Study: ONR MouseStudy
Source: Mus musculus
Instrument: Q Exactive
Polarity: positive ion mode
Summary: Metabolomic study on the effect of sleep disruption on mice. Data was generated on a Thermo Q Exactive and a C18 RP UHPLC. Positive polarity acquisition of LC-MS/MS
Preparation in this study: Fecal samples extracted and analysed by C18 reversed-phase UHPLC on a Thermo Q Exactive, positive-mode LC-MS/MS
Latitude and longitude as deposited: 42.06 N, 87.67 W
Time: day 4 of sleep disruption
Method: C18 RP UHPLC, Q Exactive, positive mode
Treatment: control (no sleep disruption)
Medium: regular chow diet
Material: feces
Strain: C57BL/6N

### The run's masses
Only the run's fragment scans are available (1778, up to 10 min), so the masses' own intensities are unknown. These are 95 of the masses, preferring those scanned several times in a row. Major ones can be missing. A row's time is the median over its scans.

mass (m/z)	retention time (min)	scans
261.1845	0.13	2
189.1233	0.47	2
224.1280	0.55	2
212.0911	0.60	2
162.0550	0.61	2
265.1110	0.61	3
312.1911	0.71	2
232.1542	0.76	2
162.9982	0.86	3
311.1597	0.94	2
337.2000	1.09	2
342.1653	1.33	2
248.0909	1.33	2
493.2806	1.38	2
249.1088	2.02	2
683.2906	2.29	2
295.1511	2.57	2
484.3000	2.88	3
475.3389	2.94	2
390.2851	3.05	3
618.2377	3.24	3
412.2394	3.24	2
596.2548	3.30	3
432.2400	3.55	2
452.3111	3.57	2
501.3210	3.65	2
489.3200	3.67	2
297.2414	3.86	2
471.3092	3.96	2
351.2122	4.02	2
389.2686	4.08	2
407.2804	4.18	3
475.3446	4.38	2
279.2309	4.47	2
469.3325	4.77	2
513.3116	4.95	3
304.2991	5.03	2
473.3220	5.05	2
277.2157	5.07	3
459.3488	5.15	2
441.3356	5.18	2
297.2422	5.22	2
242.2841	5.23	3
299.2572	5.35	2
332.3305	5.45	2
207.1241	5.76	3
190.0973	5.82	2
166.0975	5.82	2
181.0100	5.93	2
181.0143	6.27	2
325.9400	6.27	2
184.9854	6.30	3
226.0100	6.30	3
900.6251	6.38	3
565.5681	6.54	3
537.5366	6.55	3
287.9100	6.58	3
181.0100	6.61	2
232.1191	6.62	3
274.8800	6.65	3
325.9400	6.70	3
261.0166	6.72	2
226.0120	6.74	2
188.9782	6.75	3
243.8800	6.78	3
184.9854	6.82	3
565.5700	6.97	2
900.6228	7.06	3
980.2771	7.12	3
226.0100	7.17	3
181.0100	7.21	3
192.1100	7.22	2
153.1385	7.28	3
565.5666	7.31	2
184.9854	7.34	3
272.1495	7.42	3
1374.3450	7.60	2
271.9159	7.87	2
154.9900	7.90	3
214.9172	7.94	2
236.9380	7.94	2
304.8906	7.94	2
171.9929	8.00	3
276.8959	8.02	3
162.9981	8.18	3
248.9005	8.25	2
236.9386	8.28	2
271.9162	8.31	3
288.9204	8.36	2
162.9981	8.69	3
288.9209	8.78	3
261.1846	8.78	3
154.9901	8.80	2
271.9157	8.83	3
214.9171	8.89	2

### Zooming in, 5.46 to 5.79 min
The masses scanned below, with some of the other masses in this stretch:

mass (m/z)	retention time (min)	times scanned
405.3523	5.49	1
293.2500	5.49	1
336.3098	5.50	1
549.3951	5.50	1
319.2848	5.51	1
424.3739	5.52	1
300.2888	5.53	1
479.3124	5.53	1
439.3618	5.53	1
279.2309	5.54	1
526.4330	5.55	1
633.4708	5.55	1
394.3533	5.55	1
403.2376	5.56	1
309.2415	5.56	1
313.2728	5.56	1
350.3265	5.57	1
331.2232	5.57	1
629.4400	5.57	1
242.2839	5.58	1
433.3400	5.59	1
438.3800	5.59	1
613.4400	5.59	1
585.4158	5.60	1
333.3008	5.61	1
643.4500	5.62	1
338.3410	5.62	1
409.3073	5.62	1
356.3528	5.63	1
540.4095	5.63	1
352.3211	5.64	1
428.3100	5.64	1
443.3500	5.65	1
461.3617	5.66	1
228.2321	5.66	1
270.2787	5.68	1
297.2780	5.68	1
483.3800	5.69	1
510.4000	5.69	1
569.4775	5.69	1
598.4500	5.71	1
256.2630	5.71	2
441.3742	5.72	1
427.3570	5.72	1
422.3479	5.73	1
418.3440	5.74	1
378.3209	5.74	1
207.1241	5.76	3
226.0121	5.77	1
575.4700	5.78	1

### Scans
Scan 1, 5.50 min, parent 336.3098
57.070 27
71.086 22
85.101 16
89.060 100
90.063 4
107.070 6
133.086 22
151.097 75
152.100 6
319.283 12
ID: [M+NH4]+ of C18H38O4; probably Triethylene Glycol Monododecyl Ether, CCCCCCCCCCCCOCCOCCOCCO or a near isomer. (p = 0.79). Likely class: Organooxygen compounds.
Peak assignments: 57.070 C4H9+; 71.086 C5H11+; 85.101 C6H13+; 107.070 C4H11O3+; 151.097 C6H15O4+; 319.283 C18H39O4+ (NH3 lost)

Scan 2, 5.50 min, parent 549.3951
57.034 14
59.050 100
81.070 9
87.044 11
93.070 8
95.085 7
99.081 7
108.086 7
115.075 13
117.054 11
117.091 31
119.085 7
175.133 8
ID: Fragments with one fitting formula: 119.085 C9H11+, 117.054 C5H9O3+, 95.085 C7H11+, 93.070 C7H9+, 87.044 C4H7O2+, 81.070 C6H9+, 59.050 C3H7O+, 57.034 C3H5O+. Tentative formulas, best first: C36H53O4+, score 0.21.

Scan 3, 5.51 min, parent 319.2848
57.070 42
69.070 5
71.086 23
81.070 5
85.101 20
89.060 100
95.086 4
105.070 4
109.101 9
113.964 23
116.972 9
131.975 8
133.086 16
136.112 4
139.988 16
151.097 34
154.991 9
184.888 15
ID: Comes out with scan 1, and together they fit one molecule, C18H38O4, as [M+NH4]+ there and [M+H]+ here. Formula C18H38O4, ion [M+H]+. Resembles Triethylene Glycol Monododecyl Ether (CCCCCCCCCCCCOCCOCCOCCO) but not peak for peak; possibly an isomer. Branching and double-bond position are not determined by this spectrum.
Peak assignments: 57.070 C4H9+; 71.086 C5H11+; 85.101 C6H13+; 151.097 C6H15O4+

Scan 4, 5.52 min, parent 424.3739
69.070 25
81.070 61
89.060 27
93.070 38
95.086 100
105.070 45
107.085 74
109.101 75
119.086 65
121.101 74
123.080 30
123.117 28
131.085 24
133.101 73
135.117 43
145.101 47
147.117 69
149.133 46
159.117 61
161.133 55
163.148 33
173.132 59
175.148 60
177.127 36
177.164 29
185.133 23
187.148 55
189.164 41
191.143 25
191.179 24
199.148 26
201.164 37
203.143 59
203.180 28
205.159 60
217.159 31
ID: Fragments with one fitting formula: 173.132 C13H17+, 163.148 C12H19+, 161.133 C12H17+, 159.117 C12H15+, 149.133 C11H17+, 147.117 C11H15+, 145.101 C11H13+, 135.117 C10H15+, 133.101 C10H13+, 131.085 C10H11+, 123.117 C9H15+, 119.086 C9H11+, 109.101 C8H13+, 107.085 C8H11+, 105.070 C8H9+, 95.086 C7H11+, 93.070 C7H9+, 89.060 C4H9O2+, 81.070 C6H9+, 69.070 C5H9+. Often a marker: 89.060 (polyethylene glycol unit); isomers are possible.

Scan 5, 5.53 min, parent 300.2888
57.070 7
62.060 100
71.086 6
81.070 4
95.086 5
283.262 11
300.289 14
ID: Putatively Palmitoylethanolamide (C18H37NO2, [M+H]+): CCCCCCCCCCCCCCCC(=O)NCCO Chain, branch and double-bond positions are not determined. Belongs to Carboximidic acids and derivatives.
Peak assignments: 57.070 C4H9+; 62.060 C2H8NO+; 71.086 C5H11+; 81.070 C6H9+; 95.086 C7H11+; 283.262 C18H35O2+ (NH3 lost); 300.289 C18H38NO2+ precursor

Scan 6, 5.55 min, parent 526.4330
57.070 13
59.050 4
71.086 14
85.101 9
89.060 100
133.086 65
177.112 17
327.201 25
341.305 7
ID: C27H60NO8+; most likely C27H56O8 as [M+NH4]+. No structure assigned. (p = 0.96). Likely class: Organooxygen compounds.
Peak assignments: 57.070 C4H9+; 59.050 C3H7O+; 71.086 C5H11+; 85.101 C6H13+; 327.201 C14H31O8+
Structure candidates for C27H56O8 [M+NH4]+, most likely first: CCCCCCCCCCCCCOCCOCCOCCOCCOCCOCCOCCO 0.19; CCCCCCCCCCCC(C)OCCOCCOCCOCCOCCOCCOCCO (in silico) 0.10; none of these 0.71

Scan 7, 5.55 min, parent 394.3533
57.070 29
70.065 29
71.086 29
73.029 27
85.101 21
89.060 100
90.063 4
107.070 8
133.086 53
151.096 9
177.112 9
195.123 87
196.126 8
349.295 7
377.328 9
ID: Composition C21H48NO5+; not identified further. (p = 0.99). Likely class: Organooxygen compounds.
Peak assignments: 57.070 C4H9+; 71.086 C5H11+; 73.029 C3H5O2+; 85.101 C6H13+; 107.070 C4H11O3+; 151.096 C6H15O4+; 195.123 C8H19O5+; 349.295 C19H41O5+ (C2H7N lost); 377.328 C21H45O5+ (NH3 lost)

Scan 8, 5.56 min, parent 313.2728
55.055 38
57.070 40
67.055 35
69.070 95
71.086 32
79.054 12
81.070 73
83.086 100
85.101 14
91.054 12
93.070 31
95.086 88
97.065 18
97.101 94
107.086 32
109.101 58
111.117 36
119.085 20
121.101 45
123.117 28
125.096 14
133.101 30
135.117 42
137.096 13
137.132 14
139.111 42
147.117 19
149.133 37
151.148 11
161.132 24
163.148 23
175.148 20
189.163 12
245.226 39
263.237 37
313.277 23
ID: Composition C19H37O3+; not identified further. (p = 1.00). Likely class: Fatty Acyls.
Peak assignments: 55.055 C4H7+; 57.070 C4H9+; 67.055 C5H7+; 69.070 C5H9+; 71.086 C5H11+; 79.054 C6H7+; 81.070 C6H9+; 83.086 C6H11+; 85.101 C6H13+; 91.054 C7H7+; 93.070 C7H9+; 95.086 C7H11+; 97.065 C6H9O+; 97.101 C7H13+; 107.086 C8H11+; 109.101 C8H13+; 111.117 C8H15+; 119.085 C9H11+; 123.117 C9H15+; 125.096 C8H13O+; 133.101 C10H13+; 135.117 C10H15+; 137.096 C9H13O+; 137.132 C10H17+; 139.111 C9H15O+; 147.117 C11H15+; 149.133 C11H17+; 151.148 C11H19+; 161.132 C12H17+; 163.148 C12H19+; 245.226 C18H29+; 263.237 C18H31O+; 313.277 C19H37O3+ precursor

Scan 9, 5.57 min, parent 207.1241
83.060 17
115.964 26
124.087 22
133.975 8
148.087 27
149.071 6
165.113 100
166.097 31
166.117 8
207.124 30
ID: Composition C10H15N4O+; not identified further. (p = 0.95).
Peak assignments: 83.060 C4H7N2+; 124.087 C6H10N3+ (C4H5NO lost); 148.087 C8H10N3+ (C2H5NO lost); 149.071 C8H9N2O+ (C2H6N2 lost); 165.113 C8H13N4+ (C2H2O lost); 166.097 C8H12N3O+ (C2H3N lost); 207.124 C10H15N4O+ precursor

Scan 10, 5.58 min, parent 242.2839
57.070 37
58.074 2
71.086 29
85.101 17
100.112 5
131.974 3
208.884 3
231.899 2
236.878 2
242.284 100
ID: Composition C16H36N+; not identified further. (p = 1.00). Likely class: Organonitrogen compounds.
Peak assignments: 57.070 C4H9+; 71.086 C5H11+; 85.101 C6H13+; 100.112 C6H14N+; 242.284 C16H36N+ precursor

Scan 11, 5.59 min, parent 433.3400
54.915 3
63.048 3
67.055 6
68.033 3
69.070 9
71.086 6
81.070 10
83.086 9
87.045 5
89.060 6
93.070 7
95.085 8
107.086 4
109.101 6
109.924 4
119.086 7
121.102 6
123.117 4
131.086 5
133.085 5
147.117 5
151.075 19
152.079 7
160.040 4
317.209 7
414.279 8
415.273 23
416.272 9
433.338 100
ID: Fragments with one fitting formula: 147.117 C11H15+, 131.086 C10H11+, 123.117 C9H15+, 119.086 C9H11+, 109.101 C8H13+, 107.086 C8H11+, 95.085 C7H11+, 93.070 C7H9+, 89.060 C4H9O2+, 87.045 C4H7O2+, 83.086 C6H11+, 81.070 C6H9+, 71.086 C5H11+, 69.070 C5H9+, 67.055 C5H7+. Often a marker: 89.060 (polyethylene glycol unit); isomers are possible.

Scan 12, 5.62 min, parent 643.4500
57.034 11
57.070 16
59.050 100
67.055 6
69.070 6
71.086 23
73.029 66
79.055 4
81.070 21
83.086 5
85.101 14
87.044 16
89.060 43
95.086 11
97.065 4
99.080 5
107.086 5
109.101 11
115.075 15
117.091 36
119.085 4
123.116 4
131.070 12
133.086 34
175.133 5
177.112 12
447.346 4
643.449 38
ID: Fragments with one fitting formula: 109.101 C8H13+, 95.086 C7H11+, 89.060 C4H9O2+, 87.044 C4H7O2+, 85.101 C6H13+, 81.070 C6H9+, 73.029 C3H5O2+, 71.086 C5H11+, 69.070 C5H9+, 67.055 C5H7+, 59.050 C3H7O+, 57.070 C4H9+, 57.034 C3H5O+. Often a marker: 89.060 (polyethylene glycol unit); isomers are possible.

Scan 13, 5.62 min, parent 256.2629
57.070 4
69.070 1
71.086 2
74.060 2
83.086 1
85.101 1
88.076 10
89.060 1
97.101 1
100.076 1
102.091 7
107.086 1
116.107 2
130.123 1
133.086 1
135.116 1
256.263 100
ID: [M+H]+, C16H33NO, CCCCCCCCCCCCCCCC(N)=O, Palmitamide [level 2] In shorthand, FA 16:0 amide. Branching and double-bond position are not determined by this spectrum. Belongs to Lipids and lipid-like molecules > Fatty Acyls.
Peak assignments: 57.070 C4H9+; 69.070 C5H9+; 71.086 C5H11+; 74.060 C3H8NO+; 83.086 C6H11+; 85.101 C6H13+; 88.076 C4H10NO+; 97.101 C7H13+; 100.076 C5H10NO+; 102.091 C5H12NO+; 116.107 C6H14NO+; 130.123 C7H16NO+; 256.263 C16H34NO+ precursor

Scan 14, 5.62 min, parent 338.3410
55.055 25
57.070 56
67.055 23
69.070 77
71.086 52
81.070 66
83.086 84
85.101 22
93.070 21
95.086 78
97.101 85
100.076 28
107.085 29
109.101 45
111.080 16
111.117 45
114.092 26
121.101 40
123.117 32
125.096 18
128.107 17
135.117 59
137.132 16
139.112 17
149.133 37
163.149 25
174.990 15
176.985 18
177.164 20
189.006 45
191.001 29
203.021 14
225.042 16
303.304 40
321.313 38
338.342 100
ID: Composition C22H44NO+; not identified further. (p = 1.00). Likely class: Fatty Acyls.
Peak assignments: 55.055 C4H7+; 57.070 C4H9+; 67.055 C5H7+; 69.070 C5H9+; 71.086 C5H11+; 81.070 C6H9+; 83.086 C6H11+; 85.101 C6H13+; 93.070 C7H9+; 95.086 C7H11+; 97.101 C7H13+; 100.076 C5H10NO+; 107.085 C8H11+; 109.101 C8H13+; 111.080 C7H11O+; 111.117 C8H15+; 114.092 C6H12NO+; 123.117 C9H15+; 125.096 C8H13O+; 128.107 C7H14NO+; 135.117 C10H15+; 137.132 C10H17+; 139.112 C9H15O+; 149.133 C11H17+; 163.149 C12H19+; 177.164 C13H21+; 303.304 C22H39+ (H2O + NH3 lost); 321.313 C22H41O+ (NH3 lost); 338.342 C22H44NO+ precursor

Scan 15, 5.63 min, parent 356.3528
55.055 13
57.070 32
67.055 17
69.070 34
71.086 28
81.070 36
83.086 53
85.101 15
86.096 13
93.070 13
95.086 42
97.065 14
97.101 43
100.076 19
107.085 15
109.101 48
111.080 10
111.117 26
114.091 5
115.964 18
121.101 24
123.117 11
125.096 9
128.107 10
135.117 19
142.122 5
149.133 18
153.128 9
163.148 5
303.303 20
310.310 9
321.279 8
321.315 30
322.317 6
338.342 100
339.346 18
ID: C22H46NO2+; most likely C22H45NO2 as [M+H]+. No structure assigned. (p = 0.87). Likely class: Fatty Acyls.
Peak assignments: 55.055 C4H7+; 57.070 C4H9+; 67.055 C5H7+; 69.070 C5H9+; 71.086 C5H11+; 81.070 C6H9+; 83.086 C6H11+; 85.101 C6H13+; 86.096 C5H12N+; 93.070 C7H9+; 95.086 C7H11+; 97.065 C6H9O+; 97.101 C7H13+; 100.076 C5H10NO+; 107.085 C8H11+; 109.101 C8H13+; 111.080 C7H11O+; 111.117 C8H15+; 114.091 C6H12NO+; 123.117 C9H15+; 125.096 C8H13O+; 128.107 C7H14NO+; 135.117 C10H15+; 142.122 C8H16NO+; 149.133 C11H17+; 153.128 C10H17O+; 163.148 C12H19+; 303.303 C22H39+ (2 H2O + NH3 lost); 310.310 C20H40NO+ (C2H6O lost); 321.315 C22H41O+ (H2O + NH3 lost); 338.342 C22H44NO+ (H2O lost)

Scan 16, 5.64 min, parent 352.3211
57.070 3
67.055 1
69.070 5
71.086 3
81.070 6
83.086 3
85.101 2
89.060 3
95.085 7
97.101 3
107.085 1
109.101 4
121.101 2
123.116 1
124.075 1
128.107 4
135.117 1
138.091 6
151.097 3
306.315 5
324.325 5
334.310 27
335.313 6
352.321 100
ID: Composition C22H42NO2+; not identified further. (p = 0.98).
Peak assignments: 57.070 C4H9+; 67.055 C5H7+; 69.070 C5H9+; 71.086 C5H11+; 81.070 C6H9+; 83.086 C6H11+; 85.101 C6H13+; 95.085 C7H11+; 97.101 C7H13+; 107.085 C8H11+; 109.101 C8H13+; 123.116 C9H15+; 124.075 C7H10NO+; 128.107 C7H14NO+; 135.117 C10H15+; 138.091 C8H12NO+; 306.315 C21H40N+ (CH2O2 lost); 324.325 C21H42NO+ (CO lost); 334.310 C22H40NO+ (H2O lost); 352.321 C22H42NO2+ precursor

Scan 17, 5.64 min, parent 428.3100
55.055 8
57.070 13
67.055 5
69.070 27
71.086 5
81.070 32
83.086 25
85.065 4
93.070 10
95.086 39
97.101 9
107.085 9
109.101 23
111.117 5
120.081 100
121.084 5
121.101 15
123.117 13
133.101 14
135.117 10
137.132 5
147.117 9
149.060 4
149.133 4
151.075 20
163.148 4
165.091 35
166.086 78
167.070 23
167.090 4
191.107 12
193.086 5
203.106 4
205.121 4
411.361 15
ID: Fragments with one fitting formula: 147.117 C11H15+, 137.132 C10H17+, 135.117 C10H15+, 133.101 C10H13+, 123.117 C9H15+, 120.081 C8H10N+, 109.101 C8H13+, 107.085 C8H11+, 97.101 C7H13+, 95.086 C7H11+, 93.070 C7H9+, 83.086 C6H11+, 81.070 C6H9+, 71.086 C5H11+, 69.070 C5H9+, 57.070 C4H9+, 55.055 C4H7+. Often a marker: 120.081 (phenylalanine immonium); isomers are possible. Tentative formulas, best first: C22H42N3O5+, score 0.11.

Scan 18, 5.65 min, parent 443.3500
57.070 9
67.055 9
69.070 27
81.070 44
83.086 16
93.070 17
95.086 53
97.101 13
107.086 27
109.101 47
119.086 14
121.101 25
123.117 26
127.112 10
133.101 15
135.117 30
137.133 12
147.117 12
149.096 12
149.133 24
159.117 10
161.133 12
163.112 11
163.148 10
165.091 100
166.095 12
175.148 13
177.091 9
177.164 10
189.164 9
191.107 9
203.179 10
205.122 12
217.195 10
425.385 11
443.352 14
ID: Composition C29H47O3+; not identified further. (p = 0.99). Likely class: Prenol lipids.
Peak assignments: 57.070 C4H9+; 67.055 C5H7+; 69.070 C5H9+; 81.070 C6H9+; 83.086 C6H11+; 93.070 C7H9+; 95.086 C7H11+; 97.101 C7H13+; 107.086 C8H11+; 109.101 C8H13+; 119.086 C9H11+; 123.117 C9H15+; 127.112 C8H15O+; 133.101 C10H13+; 135.117 C10H15+; 137.133 C10H17+; 147.117 C11H15+; 149.096 C10H13O+; 149.133 C11H17+; 159.117 C12H15+; 161.133 C12H17+; 163.112 C11H15O+; 163.148 C12H19+; 165.091 C10H13O2+; 175.148 C13H19+; 177.091 C11H13O2+; 177.164 C13H21+; 189.164 C14H21+; 191.107 C12H15O2+; 203.179 C15H23+; 205.122 C13H17O2+; 217.195 C16H25+; 443.352 C29H47O3+ precursor

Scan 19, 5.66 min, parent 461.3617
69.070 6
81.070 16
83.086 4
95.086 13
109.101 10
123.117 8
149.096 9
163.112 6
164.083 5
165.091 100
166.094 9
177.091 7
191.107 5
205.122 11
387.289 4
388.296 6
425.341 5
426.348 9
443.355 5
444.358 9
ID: Composition C29H49O4+; not identified further. (p = 1.00). Likely class: Prenol lipids.
Peak assignments: 69.070 C5H9+; 81.070 C6H9+; 83.086 C6H11+; 95.086 C7H11+; 109.101 C8H13+; 123.117 C9H15+; 149.096 C10H13O+; 163.112 C11H15O+; 165.091 C10H13O2+; 177.091 C11H13O2+; 191.107 C12H15O2+; 205.122 C13H17O2+; 387.289 C25H39O3+ (C4H10O lost); 425.341 C29H45O2+ (2 H2O lost); 443.355 C29H47O3+ (H2O lost)

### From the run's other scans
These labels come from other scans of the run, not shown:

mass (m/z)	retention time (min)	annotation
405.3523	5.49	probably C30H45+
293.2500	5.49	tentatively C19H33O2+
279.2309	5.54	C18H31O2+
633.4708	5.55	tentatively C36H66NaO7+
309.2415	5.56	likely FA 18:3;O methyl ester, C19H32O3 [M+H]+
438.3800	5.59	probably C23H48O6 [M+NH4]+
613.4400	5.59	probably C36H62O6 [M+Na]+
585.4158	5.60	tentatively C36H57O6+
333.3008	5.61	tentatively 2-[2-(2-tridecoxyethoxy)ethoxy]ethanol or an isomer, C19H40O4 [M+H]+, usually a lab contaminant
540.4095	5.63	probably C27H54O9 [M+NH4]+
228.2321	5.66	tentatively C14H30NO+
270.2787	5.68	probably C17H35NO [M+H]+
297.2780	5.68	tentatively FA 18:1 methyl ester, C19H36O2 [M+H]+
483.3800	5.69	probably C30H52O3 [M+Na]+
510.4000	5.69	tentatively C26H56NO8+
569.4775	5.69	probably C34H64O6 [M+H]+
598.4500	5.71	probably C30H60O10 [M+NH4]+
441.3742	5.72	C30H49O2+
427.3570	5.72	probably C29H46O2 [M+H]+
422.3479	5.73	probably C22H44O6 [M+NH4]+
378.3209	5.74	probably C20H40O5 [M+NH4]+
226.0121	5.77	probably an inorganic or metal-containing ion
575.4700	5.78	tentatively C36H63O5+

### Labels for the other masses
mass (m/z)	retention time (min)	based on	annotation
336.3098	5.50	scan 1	likely Triethylene Glycol Monododecyl Ether or an isomer, C18H38O4 [M+NH4]+, usually a lab contaminant
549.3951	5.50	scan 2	unlabelled
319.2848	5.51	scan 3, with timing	probably [M+H]+ of the molecule that gives 336.3098 (likely Triethylene Glycol Monododecyl Ether or an isomer), usually a lab contaminant
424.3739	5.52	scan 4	unlabelled
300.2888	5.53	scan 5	putatively Palmitoylethanolamide or an isomer, C18H37NO2 [M+H]+
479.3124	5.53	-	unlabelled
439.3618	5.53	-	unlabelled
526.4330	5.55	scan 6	probably C27H56O8 [M+NH4]+
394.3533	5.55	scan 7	C21H48NO5+
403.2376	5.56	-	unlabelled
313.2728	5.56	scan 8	C19H37O3+
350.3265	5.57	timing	probably [M+NH4]+ of the molecule that gives 333.3008 (tentatively 2-[2-(2-tridecoxyethoxy)ethoxy]ethanol or an isomer), usually a lab contaminant
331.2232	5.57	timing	probably [M+Na]+ of the molecule that gives 309.2415 (likely FA 18:3;O methyl ester)
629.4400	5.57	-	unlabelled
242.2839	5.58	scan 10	C16H36N+
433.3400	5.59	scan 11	unlabelled
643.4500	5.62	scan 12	unlabelled
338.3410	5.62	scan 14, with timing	probably [M+H-H2O]+ of the molecule that gives 356.3528 (C22H45NO2)
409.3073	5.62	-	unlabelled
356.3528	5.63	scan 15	probably C22H45NO2 [M+H]+
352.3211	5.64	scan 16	C22H42NO2+
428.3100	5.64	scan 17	unlabelled
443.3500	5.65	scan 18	C29H47O3+
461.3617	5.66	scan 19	C29H49O4+
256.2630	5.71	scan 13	putatively Palmitamide or an isomer, C16H33NO [M+H]+, usually a lab contaminant
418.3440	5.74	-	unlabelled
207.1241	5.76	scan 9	C10H15N4O+

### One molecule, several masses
- At 5.50 min, 2 masses probably come from one molecule, likely Triethylene Glycol Monododecyl Ether or an isomer (C18H38O4), usually a lab contaminant: 336.3098 [M+NH4]+ and 319.2848 [M+H]+.
- At 5.56 min, 2 masses probably come from one molecule, likely FA 18:3;O methyl ester (C19H32O3): 309.2415 [M+H]+ and 331.2232 [M+Na]+.
- At 5.61 min, 2 masses probably come from one molecule, tentatively 2-[2-(2-tridecoxyethoxy)ethoxy]ethanol or an isomer (C19H40O4), usually a lab contaminant: 333.3008 [M+H]+ and 350.3265 [M+NH4]+.
- At 5.63 min, 2 masses probably come from one molecule, C22H45NO2: 356.3528 [M+H]+ and 338.3410 [M+H-H2O]+.